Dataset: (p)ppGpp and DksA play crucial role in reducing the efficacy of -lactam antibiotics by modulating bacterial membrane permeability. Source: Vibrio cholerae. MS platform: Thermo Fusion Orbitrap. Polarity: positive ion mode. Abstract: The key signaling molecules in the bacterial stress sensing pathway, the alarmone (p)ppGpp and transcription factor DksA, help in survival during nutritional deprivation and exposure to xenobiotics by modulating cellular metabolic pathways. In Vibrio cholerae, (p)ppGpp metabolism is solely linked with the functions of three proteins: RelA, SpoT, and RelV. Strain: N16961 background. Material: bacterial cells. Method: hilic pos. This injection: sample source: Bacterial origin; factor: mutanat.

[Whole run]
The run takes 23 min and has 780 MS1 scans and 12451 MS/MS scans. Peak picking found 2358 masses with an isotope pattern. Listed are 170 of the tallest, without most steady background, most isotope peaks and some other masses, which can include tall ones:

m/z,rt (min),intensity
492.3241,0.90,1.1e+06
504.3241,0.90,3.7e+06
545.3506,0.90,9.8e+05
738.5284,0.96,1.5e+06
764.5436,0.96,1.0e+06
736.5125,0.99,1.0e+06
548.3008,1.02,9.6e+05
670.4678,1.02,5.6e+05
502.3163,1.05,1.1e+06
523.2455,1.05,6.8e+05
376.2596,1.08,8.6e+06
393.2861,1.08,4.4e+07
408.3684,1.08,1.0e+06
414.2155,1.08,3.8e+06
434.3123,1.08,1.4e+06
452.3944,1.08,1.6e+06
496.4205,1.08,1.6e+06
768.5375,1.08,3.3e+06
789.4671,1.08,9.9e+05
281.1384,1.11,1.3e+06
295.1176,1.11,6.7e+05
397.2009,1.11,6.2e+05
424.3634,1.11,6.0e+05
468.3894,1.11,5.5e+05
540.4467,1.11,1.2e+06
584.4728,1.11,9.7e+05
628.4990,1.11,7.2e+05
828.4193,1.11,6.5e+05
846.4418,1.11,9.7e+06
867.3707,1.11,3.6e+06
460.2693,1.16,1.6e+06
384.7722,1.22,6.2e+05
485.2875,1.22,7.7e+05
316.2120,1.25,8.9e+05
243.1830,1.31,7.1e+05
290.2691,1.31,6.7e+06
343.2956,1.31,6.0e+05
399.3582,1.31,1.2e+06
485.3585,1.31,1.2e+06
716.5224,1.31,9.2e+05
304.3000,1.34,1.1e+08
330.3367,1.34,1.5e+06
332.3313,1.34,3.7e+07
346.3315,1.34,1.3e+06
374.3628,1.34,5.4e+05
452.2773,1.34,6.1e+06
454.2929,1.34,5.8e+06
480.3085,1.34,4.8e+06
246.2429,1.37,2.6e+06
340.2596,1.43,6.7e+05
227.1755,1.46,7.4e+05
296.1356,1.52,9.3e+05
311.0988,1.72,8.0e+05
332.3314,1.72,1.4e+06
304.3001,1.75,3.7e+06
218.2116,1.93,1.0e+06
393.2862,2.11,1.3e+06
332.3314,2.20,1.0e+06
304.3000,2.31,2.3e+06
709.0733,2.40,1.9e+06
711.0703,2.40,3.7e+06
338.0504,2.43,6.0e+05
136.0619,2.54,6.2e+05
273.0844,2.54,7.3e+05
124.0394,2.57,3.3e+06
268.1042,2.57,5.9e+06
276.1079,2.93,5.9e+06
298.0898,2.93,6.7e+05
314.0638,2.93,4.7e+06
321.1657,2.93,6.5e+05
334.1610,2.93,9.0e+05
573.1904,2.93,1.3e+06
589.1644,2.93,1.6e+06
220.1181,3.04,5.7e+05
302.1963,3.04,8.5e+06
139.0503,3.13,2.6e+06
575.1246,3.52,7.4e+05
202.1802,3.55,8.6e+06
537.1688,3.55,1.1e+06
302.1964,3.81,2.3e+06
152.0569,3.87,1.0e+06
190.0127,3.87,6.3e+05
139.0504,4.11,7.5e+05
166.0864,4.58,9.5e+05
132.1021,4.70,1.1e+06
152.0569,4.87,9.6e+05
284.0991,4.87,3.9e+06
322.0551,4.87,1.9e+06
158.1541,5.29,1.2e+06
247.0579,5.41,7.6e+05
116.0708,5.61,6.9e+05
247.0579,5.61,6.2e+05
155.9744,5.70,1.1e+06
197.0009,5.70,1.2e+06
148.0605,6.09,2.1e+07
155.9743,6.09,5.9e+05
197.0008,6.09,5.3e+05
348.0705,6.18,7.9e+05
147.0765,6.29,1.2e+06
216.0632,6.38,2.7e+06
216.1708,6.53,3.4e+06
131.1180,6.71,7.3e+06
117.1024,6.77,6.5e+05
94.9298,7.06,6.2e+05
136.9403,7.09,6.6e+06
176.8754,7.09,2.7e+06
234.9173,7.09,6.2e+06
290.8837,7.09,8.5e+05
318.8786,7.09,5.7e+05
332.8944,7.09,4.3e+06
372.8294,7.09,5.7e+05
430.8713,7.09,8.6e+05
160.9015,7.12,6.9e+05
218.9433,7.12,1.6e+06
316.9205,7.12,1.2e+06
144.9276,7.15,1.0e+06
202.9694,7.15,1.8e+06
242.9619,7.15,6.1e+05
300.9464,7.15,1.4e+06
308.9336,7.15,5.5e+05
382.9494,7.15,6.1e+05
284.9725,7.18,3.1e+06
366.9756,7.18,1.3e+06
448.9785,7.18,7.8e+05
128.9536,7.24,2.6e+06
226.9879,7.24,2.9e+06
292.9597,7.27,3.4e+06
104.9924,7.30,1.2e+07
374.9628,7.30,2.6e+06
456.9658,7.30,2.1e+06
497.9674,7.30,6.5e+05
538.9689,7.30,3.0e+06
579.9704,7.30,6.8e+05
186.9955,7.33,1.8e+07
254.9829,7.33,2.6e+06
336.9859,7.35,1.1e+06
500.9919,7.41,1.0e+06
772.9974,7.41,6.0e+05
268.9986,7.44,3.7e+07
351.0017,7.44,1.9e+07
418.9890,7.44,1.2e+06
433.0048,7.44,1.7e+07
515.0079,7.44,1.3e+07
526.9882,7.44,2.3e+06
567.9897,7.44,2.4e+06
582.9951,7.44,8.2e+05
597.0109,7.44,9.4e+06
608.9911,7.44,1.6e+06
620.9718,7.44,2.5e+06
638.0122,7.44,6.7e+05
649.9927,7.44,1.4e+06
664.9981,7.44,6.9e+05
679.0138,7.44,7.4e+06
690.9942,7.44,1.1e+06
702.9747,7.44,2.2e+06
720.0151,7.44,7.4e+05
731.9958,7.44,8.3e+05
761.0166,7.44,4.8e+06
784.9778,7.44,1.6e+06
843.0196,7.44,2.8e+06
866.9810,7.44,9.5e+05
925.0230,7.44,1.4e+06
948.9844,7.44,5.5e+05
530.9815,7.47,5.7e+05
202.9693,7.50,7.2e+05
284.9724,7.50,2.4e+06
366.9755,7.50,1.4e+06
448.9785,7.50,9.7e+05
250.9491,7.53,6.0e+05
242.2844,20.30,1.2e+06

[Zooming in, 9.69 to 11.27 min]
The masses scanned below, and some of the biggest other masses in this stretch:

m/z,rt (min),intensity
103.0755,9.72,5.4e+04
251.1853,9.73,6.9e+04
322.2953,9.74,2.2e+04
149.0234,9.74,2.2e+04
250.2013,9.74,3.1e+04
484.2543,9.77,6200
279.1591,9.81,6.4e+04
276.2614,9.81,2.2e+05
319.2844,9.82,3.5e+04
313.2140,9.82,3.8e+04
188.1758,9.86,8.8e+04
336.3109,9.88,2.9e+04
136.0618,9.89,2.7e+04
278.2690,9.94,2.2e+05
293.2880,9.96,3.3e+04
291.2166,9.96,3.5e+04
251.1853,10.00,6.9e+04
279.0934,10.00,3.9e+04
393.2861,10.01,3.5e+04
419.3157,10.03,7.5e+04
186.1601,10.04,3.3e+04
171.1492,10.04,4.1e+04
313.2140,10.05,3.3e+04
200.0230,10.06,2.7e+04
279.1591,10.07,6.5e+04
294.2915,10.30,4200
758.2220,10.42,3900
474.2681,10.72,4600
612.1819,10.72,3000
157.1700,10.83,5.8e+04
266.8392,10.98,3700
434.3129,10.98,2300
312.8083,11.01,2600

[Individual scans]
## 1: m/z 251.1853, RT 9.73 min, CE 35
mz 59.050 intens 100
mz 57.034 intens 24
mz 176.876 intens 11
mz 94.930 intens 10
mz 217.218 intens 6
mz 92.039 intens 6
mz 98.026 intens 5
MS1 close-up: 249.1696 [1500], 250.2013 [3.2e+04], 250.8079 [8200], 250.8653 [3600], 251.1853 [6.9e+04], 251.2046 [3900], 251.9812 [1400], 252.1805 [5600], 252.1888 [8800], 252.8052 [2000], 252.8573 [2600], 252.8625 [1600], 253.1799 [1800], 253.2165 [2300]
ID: [M+H]+ of C12H26O5; best candidate, uncertain: Tetrapropylene glycol, CC(O)COC(C)COC(C)COC(C)CO. Likely class: Organooxygen compounds.
Annotated peaks: m/z 57.034 C3H5O+; m/z 59.050 C3H7O+
Candidates for C12H26O5 [M+H]+, with the chance of each: Tetrapropylene glycol, CC(O)COC(C)COC(C)COC(C)CO (0.52); CC(O)COC(C)COCC(C)OCC(C)O (0.06); 1-[2-[2-(2-hydroxypropoxy)propoxy]propoxy]propan-2-ol, CC(O)COCC(C)OCC(C)OCC(C)O (0.05); CC(O)COCC(C)OC(C)COCC(C)O (0.05); 3-[3-[3-(3-hydroxypropoxy)propoxy]propoxy]propan-1-ol, OCCCOCCCOCCCOCCCO (0.05); something else (0.27)

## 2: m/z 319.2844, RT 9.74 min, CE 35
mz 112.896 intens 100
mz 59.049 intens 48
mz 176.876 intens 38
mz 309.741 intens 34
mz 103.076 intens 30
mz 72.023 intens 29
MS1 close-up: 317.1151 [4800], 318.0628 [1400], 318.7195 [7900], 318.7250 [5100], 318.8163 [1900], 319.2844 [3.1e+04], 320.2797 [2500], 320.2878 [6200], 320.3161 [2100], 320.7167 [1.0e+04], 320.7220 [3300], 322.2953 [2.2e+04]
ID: Best ion formula, uncertain: C18H39O4+. This ion alone may not settle the call. Much of the strong signal is not assigned to this ion.

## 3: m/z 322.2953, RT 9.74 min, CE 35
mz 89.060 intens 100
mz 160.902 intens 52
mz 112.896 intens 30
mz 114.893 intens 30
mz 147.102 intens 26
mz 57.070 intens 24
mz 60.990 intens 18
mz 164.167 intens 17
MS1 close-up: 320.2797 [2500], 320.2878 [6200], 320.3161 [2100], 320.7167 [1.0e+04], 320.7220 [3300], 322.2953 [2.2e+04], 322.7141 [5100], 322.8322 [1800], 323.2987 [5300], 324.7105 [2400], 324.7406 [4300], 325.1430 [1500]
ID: No formula scored well. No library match.

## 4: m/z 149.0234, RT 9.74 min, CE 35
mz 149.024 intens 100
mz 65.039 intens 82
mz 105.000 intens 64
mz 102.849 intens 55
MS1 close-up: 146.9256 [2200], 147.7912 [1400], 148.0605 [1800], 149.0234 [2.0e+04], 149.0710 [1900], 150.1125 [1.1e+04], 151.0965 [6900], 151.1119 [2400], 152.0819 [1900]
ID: The ion is C8H5O3+.

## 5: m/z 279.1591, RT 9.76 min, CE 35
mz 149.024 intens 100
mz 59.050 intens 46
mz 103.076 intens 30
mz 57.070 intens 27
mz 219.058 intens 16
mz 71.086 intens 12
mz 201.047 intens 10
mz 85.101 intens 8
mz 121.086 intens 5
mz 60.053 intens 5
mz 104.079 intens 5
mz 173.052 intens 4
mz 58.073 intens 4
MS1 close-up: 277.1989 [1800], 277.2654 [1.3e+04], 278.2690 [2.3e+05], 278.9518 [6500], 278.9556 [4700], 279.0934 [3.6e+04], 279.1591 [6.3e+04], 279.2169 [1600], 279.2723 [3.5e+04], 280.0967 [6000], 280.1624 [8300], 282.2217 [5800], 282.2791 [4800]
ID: Ion C16H23O4+, likely [M+H]+ of C16H22O4; structure open. Likely class: Benzene and substituted derivatives. The spectrum may be mixed.
Annotated peaks: m/z 57.070 C4H9+; m/z 59.050 C3H7O+; m/z 71.086 C5H11+; m/z 85.101 C6H13+; m/z 103.076 C5H11O2+; m/z 121.086 C5H13O3+; m/z 149.024 C8H5O3+
Candidates for C16H22O4 [M+H]+, with the chance of each: Octyl hydrogen phthalate, CCCCCCCCOC(=O)c1ccccc1C(=O)O (0.16); Diisobutyl phthalate, CC(C)COC(=O)c1ccccc1C(=O)OCC(C)C (0.07); Dibutyl phthalate, CCCCOC(=O)c1ccccc1C(=O)OCCCC (0.06); something else (0.71)

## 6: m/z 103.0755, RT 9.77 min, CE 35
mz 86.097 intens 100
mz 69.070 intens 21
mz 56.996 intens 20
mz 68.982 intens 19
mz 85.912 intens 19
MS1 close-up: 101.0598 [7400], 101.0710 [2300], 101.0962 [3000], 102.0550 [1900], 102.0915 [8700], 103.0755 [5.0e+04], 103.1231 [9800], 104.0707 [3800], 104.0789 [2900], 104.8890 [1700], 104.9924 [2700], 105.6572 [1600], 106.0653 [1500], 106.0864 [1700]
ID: No formula scored well. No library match.

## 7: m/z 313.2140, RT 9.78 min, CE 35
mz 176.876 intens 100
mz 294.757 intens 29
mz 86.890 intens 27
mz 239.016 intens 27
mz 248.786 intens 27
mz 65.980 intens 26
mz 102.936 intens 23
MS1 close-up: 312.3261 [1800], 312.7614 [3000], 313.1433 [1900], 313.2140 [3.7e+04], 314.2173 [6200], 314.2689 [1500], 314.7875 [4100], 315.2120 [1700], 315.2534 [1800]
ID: The ion is C16H34KO3+. This ion alone may not settle the call. Much of the strong signal is not assigned to this ion.

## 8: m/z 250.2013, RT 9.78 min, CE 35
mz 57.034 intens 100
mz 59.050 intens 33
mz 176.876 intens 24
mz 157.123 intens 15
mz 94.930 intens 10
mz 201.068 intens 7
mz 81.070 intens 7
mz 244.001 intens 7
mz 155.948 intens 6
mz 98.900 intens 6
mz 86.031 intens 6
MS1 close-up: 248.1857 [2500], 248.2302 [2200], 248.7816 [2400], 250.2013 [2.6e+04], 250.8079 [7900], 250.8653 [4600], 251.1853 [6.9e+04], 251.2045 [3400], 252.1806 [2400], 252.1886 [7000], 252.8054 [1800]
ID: Best ion formula, uncertain: C12H28NO4+.
Annotated peaks: m/z 57.034 C3H5O+; m/z 59.050 C3H7O+; m/z 81.070 C6H9+; m/z 157.123 C9H17O2+
Candidates for C12H24O4 [M+NH4]+, with the chance of each: C=CCOCC(C)OCC(C)OCC(C)O (0.31); 2-[2-(2-prop-2-enoxypropoxy)propoxy]propan-1-ol, C=CCOC(C)COC(C)COC(C)CO (0.05); something else (0.64)

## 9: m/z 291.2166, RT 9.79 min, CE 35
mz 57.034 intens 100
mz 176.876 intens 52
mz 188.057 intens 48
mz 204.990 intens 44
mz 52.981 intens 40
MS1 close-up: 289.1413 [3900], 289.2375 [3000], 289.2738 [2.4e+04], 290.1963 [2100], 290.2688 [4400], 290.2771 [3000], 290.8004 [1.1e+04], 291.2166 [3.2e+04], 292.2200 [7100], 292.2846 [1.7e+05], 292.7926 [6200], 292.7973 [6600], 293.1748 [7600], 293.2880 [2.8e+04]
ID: Best ion formula, uncertain: C15H31O5+. Much of the strong signal is not assigned to this ion.

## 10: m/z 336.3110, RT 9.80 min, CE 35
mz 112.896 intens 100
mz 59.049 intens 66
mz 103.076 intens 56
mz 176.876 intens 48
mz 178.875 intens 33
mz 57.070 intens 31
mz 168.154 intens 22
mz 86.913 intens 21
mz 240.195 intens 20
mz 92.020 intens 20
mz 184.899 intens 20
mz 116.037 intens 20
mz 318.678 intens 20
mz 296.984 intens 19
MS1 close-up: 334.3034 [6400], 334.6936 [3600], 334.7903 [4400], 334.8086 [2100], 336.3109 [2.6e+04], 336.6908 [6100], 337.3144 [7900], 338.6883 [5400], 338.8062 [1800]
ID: Best ion formula, uncertain: C18H42NO4+. A better scan would help confirm this. Much of the strong signal is not assigned to this ion.

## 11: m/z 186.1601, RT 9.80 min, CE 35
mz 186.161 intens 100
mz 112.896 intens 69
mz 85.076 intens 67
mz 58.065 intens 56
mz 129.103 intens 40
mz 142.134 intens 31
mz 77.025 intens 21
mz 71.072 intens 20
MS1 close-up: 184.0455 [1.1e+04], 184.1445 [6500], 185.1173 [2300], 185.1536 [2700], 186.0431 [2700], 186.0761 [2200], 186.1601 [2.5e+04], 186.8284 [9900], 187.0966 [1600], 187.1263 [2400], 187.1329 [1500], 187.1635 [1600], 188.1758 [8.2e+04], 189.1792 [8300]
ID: Ion C9H20N3O+, likely [M+H]+ of C9H19N3O; structure open. A better scan would help confirm this.
Annotated peaks: m/z 58.065 C3H8N+; m/z 85.076 C4H9N2+; m/z 129.103 C6H13N2O+; m/z 142.134 C7H16N3+; m/z 186.161 C9H20N3O+ (precursor)

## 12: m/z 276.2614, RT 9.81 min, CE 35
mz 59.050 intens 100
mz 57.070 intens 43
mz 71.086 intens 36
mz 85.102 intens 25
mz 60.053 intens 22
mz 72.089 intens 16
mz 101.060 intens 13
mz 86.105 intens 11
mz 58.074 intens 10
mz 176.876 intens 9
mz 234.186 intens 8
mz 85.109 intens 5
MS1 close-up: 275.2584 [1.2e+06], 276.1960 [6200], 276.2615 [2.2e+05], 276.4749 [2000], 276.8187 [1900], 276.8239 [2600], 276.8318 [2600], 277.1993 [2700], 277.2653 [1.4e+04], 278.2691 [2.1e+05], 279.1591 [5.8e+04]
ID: Ion C16H35O3+, likely [M+H]+ of C16H34O3; structure open. What was isolated is the M+1 isotope of that ion.

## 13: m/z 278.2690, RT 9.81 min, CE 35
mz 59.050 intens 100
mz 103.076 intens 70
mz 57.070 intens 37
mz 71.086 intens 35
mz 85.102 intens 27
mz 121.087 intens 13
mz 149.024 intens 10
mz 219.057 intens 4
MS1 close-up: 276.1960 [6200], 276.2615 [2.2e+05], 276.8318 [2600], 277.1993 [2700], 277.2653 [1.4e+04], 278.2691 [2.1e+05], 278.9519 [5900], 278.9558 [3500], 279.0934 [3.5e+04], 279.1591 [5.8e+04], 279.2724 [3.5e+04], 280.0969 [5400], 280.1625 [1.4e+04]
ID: [M+NH4]+ of C15H32O3; a weak lead is 1-[2-(2-methoxyethoxy)ethoxy]decane, CCCCCCCCCCOCCOCCOC or something close to it. Likely class: Organooxygen compounds.
Annotated peaks: m/z 57.070 C4H9+; m/z 59.050 C3H7O+; m/z 71.086 C5H11+; m/z 85.102 C6H13+; m/z 103.076 C5H11O2+; m/z 121.087 C5H13O3+

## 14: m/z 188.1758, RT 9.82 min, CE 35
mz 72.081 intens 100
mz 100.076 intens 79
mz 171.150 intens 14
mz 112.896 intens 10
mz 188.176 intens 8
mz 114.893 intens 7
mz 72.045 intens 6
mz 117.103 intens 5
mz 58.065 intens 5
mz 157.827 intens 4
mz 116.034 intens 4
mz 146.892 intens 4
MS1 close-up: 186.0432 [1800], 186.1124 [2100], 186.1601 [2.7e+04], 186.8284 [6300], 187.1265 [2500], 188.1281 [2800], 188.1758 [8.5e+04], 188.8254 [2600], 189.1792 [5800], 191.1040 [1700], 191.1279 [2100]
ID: [M+H]+ of C9H21N3O. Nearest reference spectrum N1-Acetylspermidine, CC(=O)NCCCNCCCCN; the fit is partial, so an isomer is as likely. (Organic acids and derivatives > Carboximidic acids and derivatives).
Annotated peaks: m/z 58.065 C3H8N+; m/z 72.045 C3H6NO+; m/z 72.081 C4H10N+; m/z 100.076 C5H10NO+; m/z 117.103 C5H13N2O+; m/z 171.150 C9H19N2O+; m/z 188.176 C9H22N3O+ (precursor)

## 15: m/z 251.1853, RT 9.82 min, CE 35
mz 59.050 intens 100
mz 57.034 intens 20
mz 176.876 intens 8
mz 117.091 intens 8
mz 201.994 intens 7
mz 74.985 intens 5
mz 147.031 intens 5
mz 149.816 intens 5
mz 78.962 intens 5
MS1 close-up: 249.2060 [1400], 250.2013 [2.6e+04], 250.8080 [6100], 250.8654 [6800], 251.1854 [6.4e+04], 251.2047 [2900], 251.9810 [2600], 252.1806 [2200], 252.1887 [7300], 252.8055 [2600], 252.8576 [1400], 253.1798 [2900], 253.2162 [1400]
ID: [M+H]+ of C12H26O5; best candidate, uncertain: Tetrapropylene glycol, CC(O)COC(C)COC(C)COC(C)CO. Likely class: Organooxygen compounds.
Annotated peaks: m/z 57.034 C3H5O+; m/z 59.050 C3H7O+; m/z 117.091 C6H13O2+
Candidates for C12H26O5 [M+H]+, with the chance of each: Tetrapropylene glycol, CC(O)COC(C)COC(C)COC(C)CO (0.52); CC(O)COC(C)COCC(C)OCC(C)O (0.06); 1-[2-[2-(2-hydroxypropoxy)propoxy]propoxy]propan-2-ol, CC(O)COCC(C)OCC(C)OCC(C)O (0.05); CC(O)COCC(C)OC(C)COCC(C)O (0.05); 3-[3-[3-(3-hydroxypropoxy)propoxy]propoxy]propan-1-ol, OCCCOCCCOCCCOCCCO (0.05); something else (0.27)

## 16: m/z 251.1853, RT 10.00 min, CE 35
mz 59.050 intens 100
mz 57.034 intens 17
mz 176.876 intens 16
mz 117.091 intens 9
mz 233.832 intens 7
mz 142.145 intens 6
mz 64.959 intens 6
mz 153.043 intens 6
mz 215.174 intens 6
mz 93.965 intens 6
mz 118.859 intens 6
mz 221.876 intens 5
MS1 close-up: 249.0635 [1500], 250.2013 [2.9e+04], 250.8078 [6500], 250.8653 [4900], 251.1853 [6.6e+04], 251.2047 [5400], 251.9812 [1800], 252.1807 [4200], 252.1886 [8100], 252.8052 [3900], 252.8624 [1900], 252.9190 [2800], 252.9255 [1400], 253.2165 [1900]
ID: [M+H]+ of C12H26O5; best candidate, uncertain: Tetrapropylene glycol, CC(O)COC(C)COC(C)COC(C)CO. A better scan would help confirm this.
Annotated peaks: m/z 57.034 C3H5O+; m/z 59.050 C3H7O+; m/z 117.091 C6H13O2+
Candidates for C12H26O5 [M+H]+, with the chance of each: Tetrapropylene glycol, CC(O)COC(C)COC(C)COC(C)CO (0.59); CC(O)COC(C)COCC(C)OCC(C)O (0.04); something else (0.37)

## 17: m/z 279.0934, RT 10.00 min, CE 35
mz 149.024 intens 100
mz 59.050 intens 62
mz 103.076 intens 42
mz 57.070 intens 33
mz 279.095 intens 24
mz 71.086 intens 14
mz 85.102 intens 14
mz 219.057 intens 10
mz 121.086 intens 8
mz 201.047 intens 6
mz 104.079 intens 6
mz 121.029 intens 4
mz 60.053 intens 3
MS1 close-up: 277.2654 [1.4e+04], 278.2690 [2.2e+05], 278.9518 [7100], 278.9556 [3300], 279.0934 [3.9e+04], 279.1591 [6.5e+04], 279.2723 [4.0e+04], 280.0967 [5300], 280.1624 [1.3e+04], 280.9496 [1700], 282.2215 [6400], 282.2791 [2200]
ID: Best ion formula, uncertain: C18H16OP+. Much of the strong signal is not assigned to this ion. The spectrum may be mixed.

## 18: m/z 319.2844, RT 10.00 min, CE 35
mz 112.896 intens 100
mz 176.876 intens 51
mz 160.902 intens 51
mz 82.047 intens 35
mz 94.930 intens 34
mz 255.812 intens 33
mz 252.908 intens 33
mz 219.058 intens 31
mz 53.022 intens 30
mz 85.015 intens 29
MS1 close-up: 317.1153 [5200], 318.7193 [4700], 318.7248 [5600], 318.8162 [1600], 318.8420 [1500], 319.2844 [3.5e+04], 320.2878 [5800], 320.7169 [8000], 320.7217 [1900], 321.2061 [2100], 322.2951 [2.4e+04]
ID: Best ion formula, uncertain: C18H39O4+. This ion alone may not settle the call. Much of the strong signal is not assigned to this ion.

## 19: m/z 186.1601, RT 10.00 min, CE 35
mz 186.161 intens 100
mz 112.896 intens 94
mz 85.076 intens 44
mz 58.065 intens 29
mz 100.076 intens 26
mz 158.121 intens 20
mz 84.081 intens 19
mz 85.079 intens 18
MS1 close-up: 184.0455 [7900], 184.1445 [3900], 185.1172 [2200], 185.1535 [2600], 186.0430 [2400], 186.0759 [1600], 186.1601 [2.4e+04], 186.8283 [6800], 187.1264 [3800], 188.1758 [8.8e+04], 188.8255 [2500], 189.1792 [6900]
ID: The ion is C9H20N3O+. A better scan would help confirm this.

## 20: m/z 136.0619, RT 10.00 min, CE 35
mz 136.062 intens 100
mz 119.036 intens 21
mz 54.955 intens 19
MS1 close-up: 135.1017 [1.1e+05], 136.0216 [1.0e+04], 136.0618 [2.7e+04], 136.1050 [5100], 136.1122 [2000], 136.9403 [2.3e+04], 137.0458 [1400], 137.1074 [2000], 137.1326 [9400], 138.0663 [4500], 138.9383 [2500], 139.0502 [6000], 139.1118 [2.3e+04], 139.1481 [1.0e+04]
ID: The ion is C5H6N5+. A better scan would help confirm this.
Annotated peaks: m/z 119.036 C5H3N4+; m/z 136.062 C5H6N5+ (precursor)

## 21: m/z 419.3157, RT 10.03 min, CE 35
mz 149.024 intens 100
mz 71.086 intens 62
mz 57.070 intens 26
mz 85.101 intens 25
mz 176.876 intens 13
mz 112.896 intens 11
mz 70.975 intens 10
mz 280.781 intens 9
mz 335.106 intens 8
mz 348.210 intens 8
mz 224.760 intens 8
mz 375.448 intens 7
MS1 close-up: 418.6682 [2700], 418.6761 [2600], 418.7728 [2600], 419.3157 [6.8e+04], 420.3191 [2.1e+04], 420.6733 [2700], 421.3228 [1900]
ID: Formula candidates: C26H43O4+, score 0.74. The first would be C26H42O4 as [M+H]+. Assuming C26H43O4+: fragment formulas: 149.024 C8H5O3+, 85.101 C6H13+, 71.086 C5H11+, 57.070 C4H9+. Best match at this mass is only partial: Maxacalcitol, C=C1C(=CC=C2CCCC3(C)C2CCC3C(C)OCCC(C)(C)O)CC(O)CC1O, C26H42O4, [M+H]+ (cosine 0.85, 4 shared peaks).

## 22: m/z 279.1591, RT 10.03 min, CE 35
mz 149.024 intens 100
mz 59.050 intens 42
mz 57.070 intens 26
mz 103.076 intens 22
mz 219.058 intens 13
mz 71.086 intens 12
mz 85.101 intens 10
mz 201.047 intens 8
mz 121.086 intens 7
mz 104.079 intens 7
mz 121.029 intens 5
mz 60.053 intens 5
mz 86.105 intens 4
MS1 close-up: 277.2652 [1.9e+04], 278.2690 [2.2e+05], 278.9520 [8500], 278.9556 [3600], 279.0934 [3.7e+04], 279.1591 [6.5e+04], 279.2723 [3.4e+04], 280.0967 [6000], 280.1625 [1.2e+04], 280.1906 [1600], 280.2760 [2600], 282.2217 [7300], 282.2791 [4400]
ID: Ion C16H23O4+, likely [M+H]+ of C16H22O4; structure open. Likely class: Benzene and substituted derivatives. The spectrum may be mixed.
Annotated peaks: m/z 57.070 C4H9+; m/z 59.050 C3H7O+; m/z 71.086 C5H11+; m/z 85.101 C6H13+; m/z 103.076 C5H11O2+; m/z 121.029 C7H5O2+; m/z 121.086 C5H13O3+; m/z 149.024 C8H5O3+

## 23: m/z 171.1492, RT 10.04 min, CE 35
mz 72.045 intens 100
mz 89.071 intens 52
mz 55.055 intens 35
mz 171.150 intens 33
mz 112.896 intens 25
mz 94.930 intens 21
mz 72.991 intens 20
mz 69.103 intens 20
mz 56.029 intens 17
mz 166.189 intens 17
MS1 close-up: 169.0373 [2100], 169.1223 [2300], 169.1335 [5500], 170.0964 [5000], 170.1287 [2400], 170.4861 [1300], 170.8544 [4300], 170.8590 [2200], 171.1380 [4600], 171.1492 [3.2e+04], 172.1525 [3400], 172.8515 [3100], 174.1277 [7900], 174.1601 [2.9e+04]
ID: Ion C9H19N2O+, likely [M+H]+ of C9H18N2O; structure open. A better scan would help confirm this.
Annotated peaks: m/z 55.055 C4H7+; m/z 72.045 C3H6NO+; m/z 89.071 C3H9N2O+; m/z 171.150 C9H19N2O+ (precursor)
Candidates for C9H18N2O [M+H]+, with the chance of each: 3-Cyclohexyl-1,1-dimethylurea, CN(C)C(=O)NC1CCCCC1 (0.35); something else (0.65)

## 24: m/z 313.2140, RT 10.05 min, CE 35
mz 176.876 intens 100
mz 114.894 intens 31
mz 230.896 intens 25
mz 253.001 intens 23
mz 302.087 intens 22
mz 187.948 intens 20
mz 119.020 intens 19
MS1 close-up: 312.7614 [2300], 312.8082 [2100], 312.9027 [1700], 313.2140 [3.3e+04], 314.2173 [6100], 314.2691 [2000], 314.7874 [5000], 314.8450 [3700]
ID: The ion is C16H34KO3+. This ion alone may not settle the call. Much of the strong signal is not assigned to this ion.

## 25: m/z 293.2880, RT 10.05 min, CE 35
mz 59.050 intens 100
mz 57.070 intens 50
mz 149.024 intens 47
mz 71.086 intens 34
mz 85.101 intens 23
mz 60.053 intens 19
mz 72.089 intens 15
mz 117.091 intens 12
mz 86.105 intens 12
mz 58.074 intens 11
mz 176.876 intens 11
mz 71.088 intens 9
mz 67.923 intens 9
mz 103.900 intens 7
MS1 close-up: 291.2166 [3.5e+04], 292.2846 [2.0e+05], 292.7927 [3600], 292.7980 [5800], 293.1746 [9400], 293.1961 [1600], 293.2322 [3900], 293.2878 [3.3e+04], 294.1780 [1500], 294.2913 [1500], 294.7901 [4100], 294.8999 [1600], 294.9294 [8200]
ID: Ion C16H38NO3+, likely [M+NH4]+ of C16H34O3; structure open. What was isolated is the M+1 isotope of that ion.

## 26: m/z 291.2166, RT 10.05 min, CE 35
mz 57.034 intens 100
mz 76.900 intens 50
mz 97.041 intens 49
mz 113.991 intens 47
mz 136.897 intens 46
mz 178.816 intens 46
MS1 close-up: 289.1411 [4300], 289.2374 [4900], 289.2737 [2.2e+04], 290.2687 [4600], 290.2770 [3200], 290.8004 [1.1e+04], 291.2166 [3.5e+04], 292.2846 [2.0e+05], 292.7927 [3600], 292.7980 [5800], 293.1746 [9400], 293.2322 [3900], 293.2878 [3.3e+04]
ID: Best ion formula, uncertain: C15H31O5+. Much of the strong signal is not assigned to this ion.

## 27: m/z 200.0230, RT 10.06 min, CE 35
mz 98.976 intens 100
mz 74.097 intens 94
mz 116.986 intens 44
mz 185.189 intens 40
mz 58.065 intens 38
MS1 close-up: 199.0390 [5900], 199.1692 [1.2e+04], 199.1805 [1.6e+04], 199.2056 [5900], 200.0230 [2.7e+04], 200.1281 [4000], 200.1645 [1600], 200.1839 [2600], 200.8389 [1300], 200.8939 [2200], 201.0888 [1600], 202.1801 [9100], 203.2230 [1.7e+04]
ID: Reads as inorganic or metal-containing ion. A better scan would help confirm this.

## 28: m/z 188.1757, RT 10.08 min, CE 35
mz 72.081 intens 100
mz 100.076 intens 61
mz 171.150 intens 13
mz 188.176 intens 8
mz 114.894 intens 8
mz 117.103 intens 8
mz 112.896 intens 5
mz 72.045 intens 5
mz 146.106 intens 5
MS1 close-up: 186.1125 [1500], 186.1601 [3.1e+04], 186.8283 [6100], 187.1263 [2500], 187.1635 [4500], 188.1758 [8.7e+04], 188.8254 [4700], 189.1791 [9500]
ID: [M+H]+ of C9H21N3O; best candidate, uncertain: N1-Acetylspermidine, CC(=O)NCCCNCCCCN. Likely class: Carboximidic acids and derivatives.
Annotated peaks: m/z 72.045 C3H6NO+; m/z 72.081 C4H10N+; m/z 100.076 C5H10NO+; m/z 117.103 C5H13N2O+; m/z 171.150 C9H19N2O+; m/z 188.176 C9H22N3O+ (precursor)
Candidates for C9H21N3O [M+H]+, with the chance of each: N1-Acetylspermidine, CC(=O)NCCCNCCCCN (0.51); N8-Acetylspermidine, CC(=O)NCCCCNCCCN (0.06); something else (0.43)

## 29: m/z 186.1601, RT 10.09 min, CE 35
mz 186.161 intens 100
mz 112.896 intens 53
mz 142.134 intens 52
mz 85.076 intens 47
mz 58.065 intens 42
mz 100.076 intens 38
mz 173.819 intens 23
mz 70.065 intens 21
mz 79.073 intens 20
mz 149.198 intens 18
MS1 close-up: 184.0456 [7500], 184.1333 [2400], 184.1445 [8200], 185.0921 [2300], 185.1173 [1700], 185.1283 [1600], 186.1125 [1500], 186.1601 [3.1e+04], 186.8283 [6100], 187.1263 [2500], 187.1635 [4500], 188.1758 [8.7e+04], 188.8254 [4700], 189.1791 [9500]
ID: Ion C9H20N3O+, likely [M+H]+ of C9H19N3O; structure open. A better scan would help confirm this.
Annotated peaks: m/z 58.065 C3H8N+; m/z 70.065 C4H8N+; m/z 85.076 C4H9N2+; m/z 100.076 C5H10NO+; m/z 142.134 C7H16N3+; m/z 186.161 C9H20N3O+ (precursor)

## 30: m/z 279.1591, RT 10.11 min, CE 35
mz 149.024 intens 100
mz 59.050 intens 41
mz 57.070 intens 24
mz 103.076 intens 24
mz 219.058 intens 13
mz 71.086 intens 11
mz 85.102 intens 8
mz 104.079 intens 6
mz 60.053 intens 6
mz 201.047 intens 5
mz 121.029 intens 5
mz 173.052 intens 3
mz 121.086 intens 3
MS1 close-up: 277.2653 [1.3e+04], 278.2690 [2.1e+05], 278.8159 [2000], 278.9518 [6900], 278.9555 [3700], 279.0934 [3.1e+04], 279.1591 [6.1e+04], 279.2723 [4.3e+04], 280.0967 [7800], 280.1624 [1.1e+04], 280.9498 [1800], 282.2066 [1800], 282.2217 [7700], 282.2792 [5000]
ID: Ion C16H23O4+, likely [M+H]+ of C16H22O4; structure open. Likely class: Benzene and substituted derivatives. The spectrum may be mixed.
Annotated peaks: m/z 57.070 C4H9+; m/z 59.050 C3H7O+; m/z 71.086 C5H11+; m/z 85.102 C6H13+; m/z 103.076 C5H11O2+; m/z 121.029 C7H5O2+; m/z 149.024 C8H5O3+

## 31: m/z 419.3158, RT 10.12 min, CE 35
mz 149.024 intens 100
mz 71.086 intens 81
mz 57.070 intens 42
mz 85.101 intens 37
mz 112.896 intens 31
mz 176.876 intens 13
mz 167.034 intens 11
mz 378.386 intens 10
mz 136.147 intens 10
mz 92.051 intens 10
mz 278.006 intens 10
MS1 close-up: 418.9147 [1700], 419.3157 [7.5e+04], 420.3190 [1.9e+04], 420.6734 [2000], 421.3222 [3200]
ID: Formula candidates: C26H43O4+, score 0.86. Assuming C26H43O4+: fragments: 167.034 C8H7O4+, 149.024 C8H5O3+, 85.101 C6H13+, 71.086 C5H11+, 57.070 C4H9+. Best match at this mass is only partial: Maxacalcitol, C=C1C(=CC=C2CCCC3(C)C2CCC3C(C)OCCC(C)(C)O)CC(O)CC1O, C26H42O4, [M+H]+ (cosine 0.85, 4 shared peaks).

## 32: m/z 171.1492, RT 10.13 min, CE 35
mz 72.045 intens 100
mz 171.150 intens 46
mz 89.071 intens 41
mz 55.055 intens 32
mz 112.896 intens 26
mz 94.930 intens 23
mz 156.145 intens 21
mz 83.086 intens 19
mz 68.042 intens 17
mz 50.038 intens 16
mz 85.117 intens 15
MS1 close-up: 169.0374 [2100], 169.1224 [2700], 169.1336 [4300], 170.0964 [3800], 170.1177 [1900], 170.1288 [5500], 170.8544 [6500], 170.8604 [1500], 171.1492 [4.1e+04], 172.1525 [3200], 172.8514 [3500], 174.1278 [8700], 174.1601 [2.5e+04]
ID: [M+H]+ of C9H18N2O; best candidate, uncertain: 3-Cyclohexyl-1,1-dimethylurea, CN(C)C(=O)NC1CCCCC1.
Annotated peaks: m/z 55.055 C4H7+; m/z 72.045 C3H6NO+; m/z 83.086 C6H11+; m/z 89.071 C3H9N2O+; m/z 171.150 C9H19N2O+ (precursor)
Candidates for C9H18N2O [M+H]+, with the chance of each: 3-Cyclohexyl-1,1-dimethylurea, CN(C)C(=O)NC1CCCCC1 (0.59); N,N,4,4,6-pentamethyl-5,6-dihydro-1,3-oxazin-2-amine, CC1CC(C)(C)N=C(N(C)C)O1 (0.05); something else (0.36)

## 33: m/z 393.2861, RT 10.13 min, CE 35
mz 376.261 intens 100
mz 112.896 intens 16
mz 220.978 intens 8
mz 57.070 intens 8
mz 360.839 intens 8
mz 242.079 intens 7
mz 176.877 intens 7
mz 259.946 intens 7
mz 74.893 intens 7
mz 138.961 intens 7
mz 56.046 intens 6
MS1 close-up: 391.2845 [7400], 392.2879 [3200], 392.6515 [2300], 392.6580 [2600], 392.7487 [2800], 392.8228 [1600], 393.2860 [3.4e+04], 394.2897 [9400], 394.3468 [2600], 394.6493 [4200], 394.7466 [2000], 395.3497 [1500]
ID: [M+NH4]+ of C21H33N3O3; best candidate, uncertain: CC(C)(C)C(=O)Nc1cc(NC(=O)C(C)(C)C)cc(NC(=O)C(C)(C)C)c1. Likely class: Benzene and substituted derivatives. A better scan would help confirm this.
Annotated peaks: m/z 57.070 C4H9+; m/z 376.261 C21H34N3O3+
Candidates for C21H33N3O3 [M+NH4]+, with the chance of each: CC(C)(C)C(=O)Nc1cc(NC(=O)C(C)(C)C)cc(NC(=O)C(C)(C)C)c1 (0.55); something else (0.45)

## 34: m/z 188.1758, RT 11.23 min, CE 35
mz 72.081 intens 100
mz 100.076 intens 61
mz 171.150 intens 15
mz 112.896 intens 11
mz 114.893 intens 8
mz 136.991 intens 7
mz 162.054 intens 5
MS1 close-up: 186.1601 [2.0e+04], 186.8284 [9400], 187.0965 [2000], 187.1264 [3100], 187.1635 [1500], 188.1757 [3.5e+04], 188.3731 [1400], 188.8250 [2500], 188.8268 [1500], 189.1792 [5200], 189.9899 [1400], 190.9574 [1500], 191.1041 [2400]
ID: Likely N1-Acetylspermidine, CC(=O)NCCCNCCCCN (C9H21N3O, [M+H]+). Likely class: Carboximidic acids and derivatives.
Annotated peaks: m/z 72.081 C4H10N+ from *CCCCN; m/z 100.076 C5H10NO+ from *CCCNC(C)=O; m/z 171.150 C9H19N2O+
Candidates for C9H21N3O [M+H]+, with the chance of each: N1-Acetylspermidine, CC(=O)NCCCNCCCCN (0.83); something else (0.17)

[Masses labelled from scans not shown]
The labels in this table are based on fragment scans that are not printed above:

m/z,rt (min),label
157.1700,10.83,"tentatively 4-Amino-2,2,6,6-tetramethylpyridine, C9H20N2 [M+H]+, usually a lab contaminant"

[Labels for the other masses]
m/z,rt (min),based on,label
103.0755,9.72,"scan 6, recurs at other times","unlabelled (perhaps background, or a peak's tail)"
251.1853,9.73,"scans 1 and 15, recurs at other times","tentatively Tetrapropylene glycol, C12H26O5 [M+H]+, usually a lab contaminant (perhaps background, or a peak's tail)"
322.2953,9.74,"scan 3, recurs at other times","unlabelled (perhaps background, or a peak's tail)"
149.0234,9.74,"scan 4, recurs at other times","probably C8H5O3+ (perhaps background, or a peak's tail)"
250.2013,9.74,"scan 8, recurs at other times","tentatively C12H28NO4+ (perhaps background, or a peak's tail)"
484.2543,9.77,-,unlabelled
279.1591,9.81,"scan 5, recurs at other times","probably C16H22O4 [M+H]+ (the spectrum may be mixed) (perhaps background, or a peak's tail)"
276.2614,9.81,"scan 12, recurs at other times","perhaps an isotope peak of C16H35O3+ (perhaps background, or a peak's tail)"
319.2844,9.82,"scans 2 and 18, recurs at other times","tentatively C18H39O4+ (the spectrum may be mixed) (perhaps background, or a peak's tail)"
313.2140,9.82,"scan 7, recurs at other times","probably C16H34KO3+ (the spectrum may be mixed) (perhaps background, or a peak's tail)"
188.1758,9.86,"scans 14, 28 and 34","likely N1-Acetylspermidine, C9H21N3O [M+H]+"
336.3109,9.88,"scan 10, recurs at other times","tentatively C18H42NO4+ (the spectrum may be mixed) (perhaps background, or a peak's tail)"
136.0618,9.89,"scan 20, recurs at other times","probably C5H6N5+ (perhaps background, or a peak's tail)"
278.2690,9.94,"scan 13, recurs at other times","tentatively 1-[2-(2-methoxyethoxy)ethoxy]decane or an isomer, C15H32O3 [M+NH4]+, usually a lab contaminant (perhaps background, or a peak's tail)"
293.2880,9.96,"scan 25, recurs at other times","perhaps an isotope peak of C16H38NO3+ (perhaps background, or a peak's tail)"
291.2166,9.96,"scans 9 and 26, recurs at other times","tentatively C15H31O5+ (the spectrum may be mixed) (perhaps background, or a peak's tail)"
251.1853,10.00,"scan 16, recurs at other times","tentatively Tetrapropylene glycol, C12H26O5 [M+H]+, usually a lab contaminant (perhaps background, or a peak's tail)"
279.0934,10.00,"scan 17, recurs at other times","tentatively C18H16OP+ (the spectrum may be mixed) (perhaps background, or a peak's tail)"
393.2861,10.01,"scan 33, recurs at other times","tentatively CC(C)(C)C(=O)Nc1cc(NC(=O)C(C)(C)C)cc(NC(=O)C(C)(C)C)c1, C21H33N3O3 [M+NH4]+, usually a lab contaminant (perhaps background, or a peak's tail)"
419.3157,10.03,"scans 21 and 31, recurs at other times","unlabelled (perhaps background, or a peak's tail)"
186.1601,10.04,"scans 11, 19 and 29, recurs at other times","probably C9H19N3O [M+H]+ (perhaps background, or a peak's tail)"
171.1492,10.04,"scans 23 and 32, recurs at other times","tentatively 3-Cyclohexyl-1,1-dimethylurea, C9H18N2O [M+H]+ (perhaps background, or a peak's tail)"
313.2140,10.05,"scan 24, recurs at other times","probably C16H34KO3+ (the spectrum may be mixed) (perhaps background, or a peak's tail)"
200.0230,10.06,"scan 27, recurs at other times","probably an inorganic or metal-containing ion (perhaps background, or a peak's tail)"
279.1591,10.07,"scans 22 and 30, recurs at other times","probably C16H22O4 [M+H]+ (the spectrum may be mixed) (perhaps background, or a peak's tail)"
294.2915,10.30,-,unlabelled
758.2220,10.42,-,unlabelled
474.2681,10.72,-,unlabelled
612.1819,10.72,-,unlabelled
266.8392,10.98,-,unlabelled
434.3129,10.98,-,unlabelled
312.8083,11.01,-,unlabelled